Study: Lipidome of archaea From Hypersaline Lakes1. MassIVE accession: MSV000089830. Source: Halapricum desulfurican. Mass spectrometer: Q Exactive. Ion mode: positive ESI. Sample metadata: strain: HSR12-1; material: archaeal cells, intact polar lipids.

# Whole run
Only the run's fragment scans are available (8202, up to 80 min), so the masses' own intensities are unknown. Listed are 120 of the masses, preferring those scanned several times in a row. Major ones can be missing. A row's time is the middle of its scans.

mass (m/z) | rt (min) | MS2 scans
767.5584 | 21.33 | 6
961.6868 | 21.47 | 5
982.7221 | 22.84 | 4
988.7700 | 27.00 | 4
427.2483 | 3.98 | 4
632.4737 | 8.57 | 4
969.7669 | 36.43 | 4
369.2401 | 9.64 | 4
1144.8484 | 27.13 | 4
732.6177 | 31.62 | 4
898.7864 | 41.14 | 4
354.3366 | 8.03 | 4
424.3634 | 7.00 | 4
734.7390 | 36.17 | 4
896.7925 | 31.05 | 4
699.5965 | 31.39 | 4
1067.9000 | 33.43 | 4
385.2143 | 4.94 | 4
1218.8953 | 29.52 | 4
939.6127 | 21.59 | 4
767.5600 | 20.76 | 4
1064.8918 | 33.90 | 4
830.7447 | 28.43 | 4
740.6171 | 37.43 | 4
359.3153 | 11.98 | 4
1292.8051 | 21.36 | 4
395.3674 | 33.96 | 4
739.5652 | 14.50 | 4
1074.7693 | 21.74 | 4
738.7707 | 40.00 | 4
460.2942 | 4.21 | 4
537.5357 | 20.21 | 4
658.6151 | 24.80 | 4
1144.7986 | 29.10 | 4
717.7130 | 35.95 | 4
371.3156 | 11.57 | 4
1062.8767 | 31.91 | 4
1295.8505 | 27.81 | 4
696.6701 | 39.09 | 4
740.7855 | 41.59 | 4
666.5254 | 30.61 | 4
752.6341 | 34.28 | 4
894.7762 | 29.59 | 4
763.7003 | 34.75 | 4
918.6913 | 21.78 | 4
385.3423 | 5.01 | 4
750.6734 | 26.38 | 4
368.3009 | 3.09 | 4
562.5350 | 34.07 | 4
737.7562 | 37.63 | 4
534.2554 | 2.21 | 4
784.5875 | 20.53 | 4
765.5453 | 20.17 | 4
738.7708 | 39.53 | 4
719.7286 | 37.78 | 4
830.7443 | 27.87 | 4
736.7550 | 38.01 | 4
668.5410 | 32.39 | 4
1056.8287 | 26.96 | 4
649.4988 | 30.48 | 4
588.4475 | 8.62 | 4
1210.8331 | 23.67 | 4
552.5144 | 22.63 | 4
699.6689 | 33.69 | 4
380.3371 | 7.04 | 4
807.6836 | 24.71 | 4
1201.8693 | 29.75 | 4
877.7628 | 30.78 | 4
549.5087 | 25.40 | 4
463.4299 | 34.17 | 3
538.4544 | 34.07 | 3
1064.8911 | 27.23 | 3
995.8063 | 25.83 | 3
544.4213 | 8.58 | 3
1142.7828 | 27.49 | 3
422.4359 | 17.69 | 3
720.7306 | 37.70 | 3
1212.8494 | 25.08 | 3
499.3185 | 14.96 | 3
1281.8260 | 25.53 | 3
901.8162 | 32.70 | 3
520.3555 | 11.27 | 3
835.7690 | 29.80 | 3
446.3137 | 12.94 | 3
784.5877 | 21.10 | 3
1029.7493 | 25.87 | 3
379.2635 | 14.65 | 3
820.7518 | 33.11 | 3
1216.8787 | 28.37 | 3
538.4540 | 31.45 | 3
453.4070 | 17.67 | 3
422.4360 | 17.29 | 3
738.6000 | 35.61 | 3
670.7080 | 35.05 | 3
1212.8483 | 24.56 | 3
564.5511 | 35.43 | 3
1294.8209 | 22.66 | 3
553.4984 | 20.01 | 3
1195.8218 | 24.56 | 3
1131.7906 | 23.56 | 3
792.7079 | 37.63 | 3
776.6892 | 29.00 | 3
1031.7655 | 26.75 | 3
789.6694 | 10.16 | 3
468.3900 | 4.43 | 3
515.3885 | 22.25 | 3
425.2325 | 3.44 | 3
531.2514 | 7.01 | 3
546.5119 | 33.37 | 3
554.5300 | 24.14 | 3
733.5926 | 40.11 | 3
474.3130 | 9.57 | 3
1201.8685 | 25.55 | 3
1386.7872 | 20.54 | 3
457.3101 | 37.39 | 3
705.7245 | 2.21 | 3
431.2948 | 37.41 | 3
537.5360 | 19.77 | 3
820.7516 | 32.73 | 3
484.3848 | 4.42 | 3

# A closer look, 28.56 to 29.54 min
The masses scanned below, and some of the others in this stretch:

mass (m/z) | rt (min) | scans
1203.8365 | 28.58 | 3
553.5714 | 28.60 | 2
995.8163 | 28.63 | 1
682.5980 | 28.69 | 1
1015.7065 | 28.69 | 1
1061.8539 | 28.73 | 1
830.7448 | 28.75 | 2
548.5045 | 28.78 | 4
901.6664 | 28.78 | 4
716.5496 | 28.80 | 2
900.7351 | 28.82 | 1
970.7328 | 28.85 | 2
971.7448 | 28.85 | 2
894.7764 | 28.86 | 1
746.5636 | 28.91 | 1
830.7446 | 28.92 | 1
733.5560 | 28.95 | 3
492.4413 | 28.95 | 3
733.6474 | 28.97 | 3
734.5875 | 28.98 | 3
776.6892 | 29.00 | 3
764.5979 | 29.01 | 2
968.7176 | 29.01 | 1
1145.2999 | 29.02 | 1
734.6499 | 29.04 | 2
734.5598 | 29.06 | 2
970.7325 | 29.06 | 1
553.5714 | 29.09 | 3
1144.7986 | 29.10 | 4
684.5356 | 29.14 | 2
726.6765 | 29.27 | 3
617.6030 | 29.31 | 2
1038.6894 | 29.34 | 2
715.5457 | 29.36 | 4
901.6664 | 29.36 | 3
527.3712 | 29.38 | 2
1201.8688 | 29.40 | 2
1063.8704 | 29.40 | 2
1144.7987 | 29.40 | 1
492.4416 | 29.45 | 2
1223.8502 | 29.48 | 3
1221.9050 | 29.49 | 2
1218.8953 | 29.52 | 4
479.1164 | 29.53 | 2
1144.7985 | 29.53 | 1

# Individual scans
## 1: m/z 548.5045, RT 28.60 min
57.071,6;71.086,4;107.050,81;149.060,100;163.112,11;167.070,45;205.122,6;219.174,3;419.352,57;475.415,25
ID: [M+NH4]+ of C35H62O3; probably Irganox 1076, CCCCCCCCCCCCCCCCCCOC(=O)CCc1cc(C(C)(C)C)c(O)c(C(C)(C)C)c1 or a near isomer. Class: Fatty Acyls.
Peak assignments:
  167.070 C9H11O3+
  163.112 C11H15O+
  149.060 C9H9O2+
  107.050 C7H7O+
  57.071 C4H9+

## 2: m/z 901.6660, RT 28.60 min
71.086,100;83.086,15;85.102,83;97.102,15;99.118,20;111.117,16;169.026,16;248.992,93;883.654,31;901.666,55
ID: Tentatively PGP-Me, COP(=O)(O)OCC(O)COP(=O)(O)OCC(COCCC(C)CCCC(C)CCCC(C)CCCC(C)C)OCCC(C)CCCC(C)CCCC(C)CCCC(C)C or a related isomer (C47H98O11P2, [M+H]+).
Peak assignments:
  901.666 C47H99O11P2+ (precursor)
  169.026 C4H10O5P+
  111.117 C8H15+
  99.118 C7H15+
  97.102 C7H13+
  85.102 C6H13+
  83.086 C6H11+
  71.086 C5H11+

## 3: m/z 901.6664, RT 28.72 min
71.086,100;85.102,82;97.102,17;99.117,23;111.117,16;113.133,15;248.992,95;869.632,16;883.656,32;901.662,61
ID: By mass alone: 113.133 C8H17+, 111.117 C8H15+, 99.117 C7H15+, 97.102 C7H13+, 85.102 C6H13+, 71.086 C5H11+.

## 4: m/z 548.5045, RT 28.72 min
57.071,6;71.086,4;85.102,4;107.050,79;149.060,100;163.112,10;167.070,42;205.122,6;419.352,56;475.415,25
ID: [M+NH4]+ of C35H62O3; probably Irganox 1076, CCCCCCCCCCCCCCCCCCOC(=O)CCc1cc(C(C)(C)C)c(O)c(C(C)(C)C)c1 or a near isomer. Class: Fatty Acyls.
Peak assignments:
  205.122 C13H17O2+
  167.070 C9H11O3+
  163.112 C11H15O+
  149.060 C9H9O2+
  107.050 C7H7O+
  71.086 C5H11+
  57.071 C4H9+

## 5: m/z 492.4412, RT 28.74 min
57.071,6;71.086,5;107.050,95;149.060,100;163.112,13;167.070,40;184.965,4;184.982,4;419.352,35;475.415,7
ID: Tentatively octadecyl 3-(3-tert-butyl-4-hydroxyphenyl)propanoate, CCCCCCCCCCCCCCCCCCOC(=O)CCc1ccc(O)c(C(C)(C)C)c1 or a related isomer (C31H54O3, [M+NH4]+). Class: Fatty Acyls.
Peak assignments:
  167.070 C9H11O3+
  163.112 C11H15O+
  149.060 C9H9O2+
  107.050 C7H7O+
  71.086 C5H11+
  57.071 C4H9+
Candidates for C31H54O3 [M+NH4]+, with the chance of each:
  octadecyl 3-(3-tert-butyl-4-hydroxyphenyl)propanoate, CCCCCCCCCCCCCCCCCCOC(=O)CCc1ccc(O)c(C(C)(C)C)c1 41%
  tetradecyl 3-(3,5-ditert-butyl-4-hydroxyphenyl)propanoate, CCCCCCCCCCCCCCOC(=O)CCc1cc(C(C)(C)C)c(O)c(C(C)(C)C)c1 4%
  other 55%

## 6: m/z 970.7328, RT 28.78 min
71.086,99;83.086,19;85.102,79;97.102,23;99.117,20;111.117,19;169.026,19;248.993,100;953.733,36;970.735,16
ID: By mass alone: 111.117 C8H15+, 99.117 C7H15+, 97.102 C7H13+, 85.102 C6H13+, 83.086 C6H11+, 71.086 C5H11+.

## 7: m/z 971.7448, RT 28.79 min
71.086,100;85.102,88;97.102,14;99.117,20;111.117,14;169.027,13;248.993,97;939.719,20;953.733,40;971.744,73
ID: By mass alone: 111.117 C8H15+, 99.117 C7H15+, 97.102 C7H13+, 85.102 C6H13+.

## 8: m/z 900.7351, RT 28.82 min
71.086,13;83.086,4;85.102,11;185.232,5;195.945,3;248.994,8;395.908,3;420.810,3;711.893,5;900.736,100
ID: By mass alone: 85.102 C6H13+, 83.086 C6H11+.

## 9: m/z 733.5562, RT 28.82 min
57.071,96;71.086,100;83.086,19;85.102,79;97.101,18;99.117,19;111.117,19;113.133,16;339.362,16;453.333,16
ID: By mass alone: 113.133 C8H17+, 111.117 C8H15+, 99.117 C7H15+, 97.101 C7H13+, 85.102 C6H13+, 83.086 C6H11+.

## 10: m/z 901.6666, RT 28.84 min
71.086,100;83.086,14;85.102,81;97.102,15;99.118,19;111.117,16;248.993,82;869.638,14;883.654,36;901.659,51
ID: By mass alone: 111.117 C8H15+, 99.118 C7H15+, 97.102 C7H13+, 85.102 C6H13+, 83.086 C6H11+.

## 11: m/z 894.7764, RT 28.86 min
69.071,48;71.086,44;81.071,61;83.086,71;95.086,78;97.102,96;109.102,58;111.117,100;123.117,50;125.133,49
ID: By mass alone: 125.133 C9H17+, 123.117 C9H15+, 111.117 C8H15+, 109.102 C8H13+, 97.102 C7H13+, 95.086 C7H11+, 83.086 C6H11+, 81.071 C6H9+, 69.071 C5H9+.

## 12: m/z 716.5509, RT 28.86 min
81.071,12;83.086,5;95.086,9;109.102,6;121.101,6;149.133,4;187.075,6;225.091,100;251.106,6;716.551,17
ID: By mass alone: 121.101 C9H13+, 109.102 C8H13+, 95.086 C7H11+, 81.071 C6H9+.

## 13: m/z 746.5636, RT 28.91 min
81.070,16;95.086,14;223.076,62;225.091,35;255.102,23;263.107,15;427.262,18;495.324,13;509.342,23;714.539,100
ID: Neutral losses: CH4O to 714.539. By mass alone: 95.086 C7H11+, 81.070 C6H9+.

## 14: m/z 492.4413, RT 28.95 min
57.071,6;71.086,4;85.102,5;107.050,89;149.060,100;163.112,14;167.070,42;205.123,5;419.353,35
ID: Tentatively octadecyl 3-(3-tert-butyl-4-hydroxyphenyl)propanoate, CCCCCCCCCCCCCCCCCCOC(=O)CCc1ccc(O)c(C(C)(C)C)c1 or a related isomer (C31H54O3, [M+NH4]+). Class: Fatty Acyls.
Peak assignments:
  205.123 C13H17O2+
  167.070 C9H11O3+
  163.112 C11H15O+
  149.060 C9H9O2+
  107.050 C7H7O+
  85.102 C6H13+
  71.086 C5H11+
  57.071 C4H9+
Candidates for C31H54O3 [M+NH4]+, with the chance of each:
  octadecyl 3-(3-tert-butyl-4-hydroxyphenyl)propanoate, CCCCCCCCCCCCCCCCCCOC(=O)CCc1ccc(O)c(C(C)(C)C)c1 41%
  tetradecyl 3-(3,5-ditert-butyl-4-hydroxyphenyl)propanoate, CCCCCCCCCCCCCCOC(=O)CCc1cc(C(C)(C)C)c(O)c(C(C)(C)C)c1 4%
  other 55%

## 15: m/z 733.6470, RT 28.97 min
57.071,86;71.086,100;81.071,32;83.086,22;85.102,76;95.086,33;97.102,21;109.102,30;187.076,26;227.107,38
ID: C43H90O6P+; most likely C43H89O6P as [M+H]+. No structure assigned.
Peak assignments:
  109.102 C8H13+
  97.102 C7H13+
  95.086 C7H11+
  85.102 C6H13+
  83.086 C6H11+
  81.071 C6H9+
  71.086 C5H11+
  57.071 C4H9+
Candidates for C43H89O6P [M+H]+, with the chance of each:
  2,3-bis-O-phytanyl-glycerol 1-phosphate, CC(C)CCCC(C)CCCC(C)CCCC(C)CCOCC(COP(=O)(O)O)OCCC(C)CCCC(C)CCCC(C)CCCC(C)C 30%
  other 70%

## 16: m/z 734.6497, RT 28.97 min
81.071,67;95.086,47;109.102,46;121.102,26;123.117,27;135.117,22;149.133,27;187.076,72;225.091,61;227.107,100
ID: C43H90O6P+; most likely C43H89O6P as [M+H]+. No structure assigned. The selected precursor is its M+1 isotope peak.

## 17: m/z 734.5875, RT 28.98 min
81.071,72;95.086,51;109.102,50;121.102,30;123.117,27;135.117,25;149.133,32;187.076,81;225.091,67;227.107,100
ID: C51H76NO2+; most likely C51H72O2 as [M+NH4]+. No structure assigned. Class: Prenol lipids.
Peak assignments:
  227.107 C15H15O2+
  225.091 C15H13O2+
  187.076 C12H11O2+
  149.133 C11H17+
  135.117 C10H15+
  123.117 C9H15+
  121.102 C9H13+
  109.102 C8H13+
  95.086 C7H11+
  81.071 C6H9+
Candidates for C51H72O2 [M+NH4]+, with the chance of each:
  MK-8, CC(C)=CCCC(C)=CCCC(C)=CCCC(C)=CCCC(C)=CCCC(C)=CCCC(C)=CCCC(C)=CCC1=C(C)C(=O)c2ccccc2C1=O 29%
  CC(C)=CCCC(C)=CCCC(C)=CCCC(C)=CCCC(C)=CCCC(C)=CCCC(C)=CCCC(C)=CCC1=CC(=O)c2c(C)cccc2C1=O 7%
  CCC(C)=CCCC(C)=CCCC(C)=CCCC(C)=CCCC(C)=CCCC(C)=CCCC(C)=CCCC(C)=CCC1=CC(=O)c2ccccc2C1=O 5%
  other 59%

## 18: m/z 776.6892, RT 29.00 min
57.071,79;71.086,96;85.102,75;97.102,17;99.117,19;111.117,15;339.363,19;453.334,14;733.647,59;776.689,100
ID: Ion formula C45H95NO6P+; adduct and structure open.
Peak assignments:
  776.689 C45H95NO6P+ (precursor)
  339.363 C23H47O+
  111.117 C8H15+
  99.117 C7H15+
  97.102 C7H13+
  85.102 C6H13+
  71.086 C5H11+
  57.071 C4H9+

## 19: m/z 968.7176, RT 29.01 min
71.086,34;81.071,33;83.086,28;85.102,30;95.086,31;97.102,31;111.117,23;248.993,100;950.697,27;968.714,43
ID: By mass alone: 111.117 C8H15+, 97.102 C7H13+, 95.086 C7H11+, 85.102 C6H13+, 83.086 C6H11+, 81.071 C6H9+, 71.086 C5H11+.

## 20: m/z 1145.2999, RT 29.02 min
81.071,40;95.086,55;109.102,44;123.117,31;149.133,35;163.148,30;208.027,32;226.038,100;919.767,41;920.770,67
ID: By mass alone: 123.117 C9H15+, 109.102 C8H13+, 95.086 C7H11+, 81.071 C6H9+.

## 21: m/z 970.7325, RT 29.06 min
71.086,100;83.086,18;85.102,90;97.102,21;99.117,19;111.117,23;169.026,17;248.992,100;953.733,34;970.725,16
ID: By mass alone: 111.117 C8H15+, 99.117 C7H15+, 97.102 C7H13+, 85.102 C6H13+, 83.086 C6H11+, 71.086 C5H11+.

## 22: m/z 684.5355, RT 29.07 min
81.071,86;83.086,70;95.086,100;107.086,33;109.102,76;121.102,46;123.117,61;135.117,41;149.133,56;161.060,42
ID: C46H70NO3+; most likely C46H66O3 as [M+NH4]+. No structure assigned. Class: Prenol lipids.
Peak assignments:
  161.060 C10H9O2+
  149.133 C11H17+
  135.117 C10H15+
  123.117 C9H15+
  121.102 C9H13+
  109.102 C8H13+
  107.086 C8H11+
  95.086 C7H11+
  83.086 C6H11+
  81.071 C6H9+

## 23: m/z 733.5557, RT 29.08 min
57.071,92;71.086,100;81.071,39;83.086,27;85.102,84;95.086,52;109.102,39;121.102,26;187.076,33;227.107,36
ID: Best ion formula, uncertain: C51H73O3+. This ion alone may not settle the call.
Peak assignments:
  227.107 C15H15O2+
  187.076 C12H11O2+
  121.102 C9H13+
  109.102 C8H13+
  95.086 C7H11+
  85.102 C6H13+
  83.086 C6H11+
  81.071 C6H9+
  71.086 C5H11+
  57.071 C4H9+

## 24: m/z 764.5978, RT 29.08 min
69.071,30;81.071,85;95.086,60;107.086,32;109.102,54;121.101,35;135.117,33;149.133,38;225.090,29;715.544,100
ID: By mass alone: 121.101 C9H13+, 109.102 C8H13+, 107.086 C8H11+, 95.086 C7H11+, 81.071 C6H9+.

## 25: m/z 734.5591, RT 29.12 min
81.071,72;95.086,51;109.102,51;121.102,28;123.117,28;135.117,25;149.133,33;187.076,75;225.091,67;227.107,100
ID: By mass alone: 123.117 C9H15+, 121.102 C9H13+, 109.102 C8H13+, 95.086 C7H11+, 81.071 C6H9+.

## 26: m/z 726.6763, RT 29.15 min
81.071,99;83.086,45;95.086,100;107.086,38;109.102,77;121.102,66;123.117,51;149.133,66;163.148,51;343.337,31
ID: C48H88NO3+; most likely C48H84O3 as [M+NH4]+. No structure assigned.
Peak assignments:
  343.337 C25H43+
  163.148 C12H19+
  149.133 C11H17+
  123.117 C9H15+
  121.102 C9H13+
  109.102 C8H13+
  107.086 C8H11+
  95.086 C7H11+
  83.086 C6H11+
  81.071 C6H9+

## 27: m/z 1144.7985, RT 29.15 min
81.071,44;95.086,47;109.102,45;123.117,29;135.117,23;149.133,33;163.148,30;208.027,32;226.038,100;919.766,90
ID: By mass alone: 135.117 C10H15+, 123.117 C9H15+, 109.102 C8H13+, 95.086 C7H11+, 81.071 C6H9+.

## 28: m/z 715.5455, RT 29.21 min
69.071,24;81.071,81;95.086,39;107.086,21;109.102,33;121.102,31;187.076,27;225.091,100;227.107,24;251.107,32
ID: Best ion formula, uncertain: C51H71O2+.
Peak assignments:
  227.107 C15H15O2+
  187.076 C12H11O2+
  121.102 C9H13+
  109.102 C8H13+
  107.086 C8H11+
  95.086 C7H11+
  81.071 C6H9+
  69.071 C5H9+

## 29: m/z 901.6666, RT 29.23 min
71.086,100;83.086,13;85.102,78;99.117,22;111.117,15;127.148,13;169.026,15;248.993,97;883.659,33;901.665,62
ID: Tentatively PGP-Me, COP(=O)(O)OCC(O)COP(=O)(O)OCC(COCCC(C)CCCC(C)CCCC(C)CCCC(C)C)OCCC(C)CCCC(C)CCCC(C)CCCC(C)C or a related isomer (C47H98O11P2, [M+H]+).
Peak assignments:
  901.665 C47H99O11P2+ (precursor)
  883.659 C47H97O10P2+ (loss of H2O)
  169.026 C4H10O5P+
  127.148 C9H19+
  111.117 C8H15+
  99.117 C7H15+
  85.102 C6H13+
  83.086 C6H11+
  71.086 C5H11+

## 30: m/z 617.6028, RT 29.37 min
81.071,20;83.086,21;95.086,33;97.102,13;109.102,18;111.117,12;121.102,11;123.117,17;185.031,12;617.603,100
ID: Tentative formulas, best first: C45H77+ 0.76. Under C45H77+: fragments: 123.117 C9H15+, 121.102 C9H13+, 111.117 C8H15+, 109.102 C8H13+, 97.102 C7H13+, 95.086 C7H11+, 83.086 C6H11+, 81.071 C6H9+.

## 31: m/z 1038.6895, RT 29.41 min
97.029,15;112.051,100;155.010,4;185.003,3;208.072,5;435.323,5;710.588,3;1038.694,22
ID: Tentatively CDP-2,3-bis-O-(phytanyl)-glycerol, CC(C)CCCC(C)CCCC(C)CCCC(C)CCOCC(COP(=O)(O)OP(=O)(O)OCC1OC(n2ccc(N)nc2=O)C(O)C1O)OCCC(C)CCCC(C)CCCC(C)CCCC(C)C or a related isomer (C52H101N3O13P2, [M+H]+).
Peak assignments:
  1038.694 C52H102N3O13P2+ (precursor)
  435.323 C25H43N2O4+
  112.051 C4H6N3O+
  97.029 C5H5O2+
Candidates for C52H101N3O13P2 [M+H]+, with the chance of each:
  CDP-2,3-bis-O-(phytanyl)-glycerol, CC(C)CCCC(C)CCCC(C)CCCC(C)CCOCC(COP(=O)(O)OP(=O)(O)OCC1OC(n2ccc(N)nc2=O)C(O)C1O)OCCC(C)CCCC(C)CCCC(C)CCCC(C)C 35%
  other 65%

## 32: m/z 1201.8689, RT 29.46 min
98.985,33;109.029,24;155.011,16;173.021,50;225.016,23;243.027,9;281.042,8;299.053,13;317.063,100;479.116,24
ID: By mass alone: 109.029 C6H5O2+.

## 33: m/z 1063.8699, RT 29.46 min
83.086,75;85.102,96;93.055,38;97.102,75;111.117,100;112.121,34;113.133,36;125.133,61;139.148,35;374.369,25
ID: By mass alone: 125.133 C9H17+, 113.133 C8H17+, 111.117 C8H15+, 97.102 C7H13+, 93.055 C3H9O3+, 85.102 C6H13+, 83.086 C6H11+.

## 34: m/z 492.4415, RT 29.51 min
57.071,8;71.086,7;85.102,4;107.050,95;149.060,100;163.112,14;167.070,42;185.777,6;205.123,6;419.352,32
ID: Tentatively octadecyl 3-(3-tert-butyl-4-hydroxyphenyl)propanoate, CCCCCCCCCCCCCCCCCCOC(=O)CCc1ccc(O)c(C(C)(C)C)c1 or a related isomer (C31H54O3, [M+NH4]+). Class: Fatty Acyls.
Peak assignments:
  205.123 C13H17O2+
  167.070 C9H11O3+
  163.112 C11H15O+
  149.060 C9H9O2+
  107.050 C7H7O+
  71.086 C5H11+
  57.071 C4H9+
Candidates for C31H54O3 [M+NH4]+, with the chance of each:
  octadecyl 3-(3-tert-butyl-4-hydroxyphenyl)propanoate, CCCCCCCCCCCCCCCCCCOC(=O)CCc1ccc(O)c(C(C)(C)C)c1 41%
  tetradecyl 3-(3,5-ditert-butyl-4-hydroxyphenyl)propanoate, CCCCCCCCCCCCCCOC(=O)CCc1cc(C(C)(C)C)c(O)c(C(C)(C)C)c1 4%
  other 55%

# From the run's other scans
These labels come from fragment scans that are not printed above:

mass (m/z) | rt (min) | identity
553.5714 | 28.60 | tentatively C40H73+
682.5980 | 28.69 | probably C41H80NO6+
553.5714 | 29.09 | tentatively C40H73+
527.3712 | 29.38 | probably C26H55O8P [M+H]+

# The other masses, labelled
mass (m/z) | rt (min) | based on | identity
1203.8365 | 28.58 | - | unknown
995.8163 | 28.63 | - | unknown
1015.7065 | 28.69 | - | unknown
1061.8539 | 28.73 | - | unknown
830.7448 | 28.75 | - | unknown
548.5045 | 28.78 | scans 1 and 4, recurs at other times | likely Irganox 1076 or an isomer, C35H62O3 [M+NH4]+, usually a lab contaminant (perhaps background, or a peak's tail)
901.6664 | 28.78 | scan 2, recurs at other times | tentatively PGP-Me or an isomer, C47H98O11P2 [M+H]+ (perhaps background, or a peak's tail)
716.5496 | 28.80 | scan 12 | unknown
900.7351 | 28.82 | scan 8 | unknown
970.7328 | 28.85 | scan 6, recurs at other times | unknown (perhaps background, or a peak's tail)
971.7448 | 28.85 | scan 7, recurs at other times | unknown (perhaps background, or a peak's tail)
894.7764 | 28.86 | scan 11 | unknown
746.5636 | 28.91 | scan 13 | unknown
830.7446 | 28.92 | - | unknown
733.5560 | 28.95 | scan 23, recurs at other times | tentatively C51H73O3+ (perhaps background, or a peak's tail)
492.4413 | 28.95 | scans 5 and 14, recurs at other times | tentatively octadecyl 3-(3-tert-butyl-4-hydroxyphenyl)propanoate or an isomer, C31H54O3 [M+NH4]+, usually a lab contaminant (perhaps background, or a peak's tail)
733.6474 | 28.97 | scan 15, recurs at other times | probably C43H89O6P [M+H]+ (perhaps background, or a peak's tail)
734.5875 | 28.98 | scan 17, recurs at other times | probably C51H72O2 [M+NH4]+ (perhaps background, or a peak's tail)
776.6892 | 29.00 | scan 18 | C45H95NO6P+
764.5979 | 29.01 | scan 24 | unknown
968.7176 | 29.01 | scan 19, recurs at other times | unknown (perhaps background, or a peak's tail)
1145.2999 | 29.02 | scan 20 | unknown
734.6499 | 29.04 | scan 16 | perhaps an isotope peak of C43H90O6P+
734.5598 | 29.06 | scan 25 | unknown
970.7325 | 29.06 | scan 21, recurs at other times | unknown (perhaps background, or a peak's tail)
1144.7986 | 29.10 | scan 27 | unknown
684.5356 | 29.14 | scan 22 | probably C46H66O3 [M+NH4]+
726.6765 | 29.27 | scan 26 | probably C48H84O3 [M+NH4]+
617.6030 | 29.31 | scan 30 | unknown
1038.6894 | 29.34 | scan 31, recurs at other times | tentatively CDP-2,3-bis-O-(phytanyl)-glycerol or an isomer, C52H101N3O13P2 [M+H]+ (perhaps background, or a peak's tail)
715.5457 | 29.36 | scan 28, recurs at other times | tentatively C51H71O2+ (perhaps background, or a peak's tail)
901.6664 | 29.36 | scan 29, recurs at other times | tentatively PGP-Me or an isomer, C47H98O11P2 [M+H]+ (perhaps background, or a peak's tail)
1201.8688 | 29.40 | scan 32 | unknown
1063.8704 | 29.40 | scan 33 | unknown
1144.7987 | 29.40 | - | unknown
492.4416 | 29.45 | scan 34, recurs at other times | tentatively octadecyl 3-(3-tert-butyl-4-hydroxyphenyl)propanoate or an isomer, C31H54O3 [M+NH4]+, usually a lab contaminant (perhaps background, or a peak's tail)
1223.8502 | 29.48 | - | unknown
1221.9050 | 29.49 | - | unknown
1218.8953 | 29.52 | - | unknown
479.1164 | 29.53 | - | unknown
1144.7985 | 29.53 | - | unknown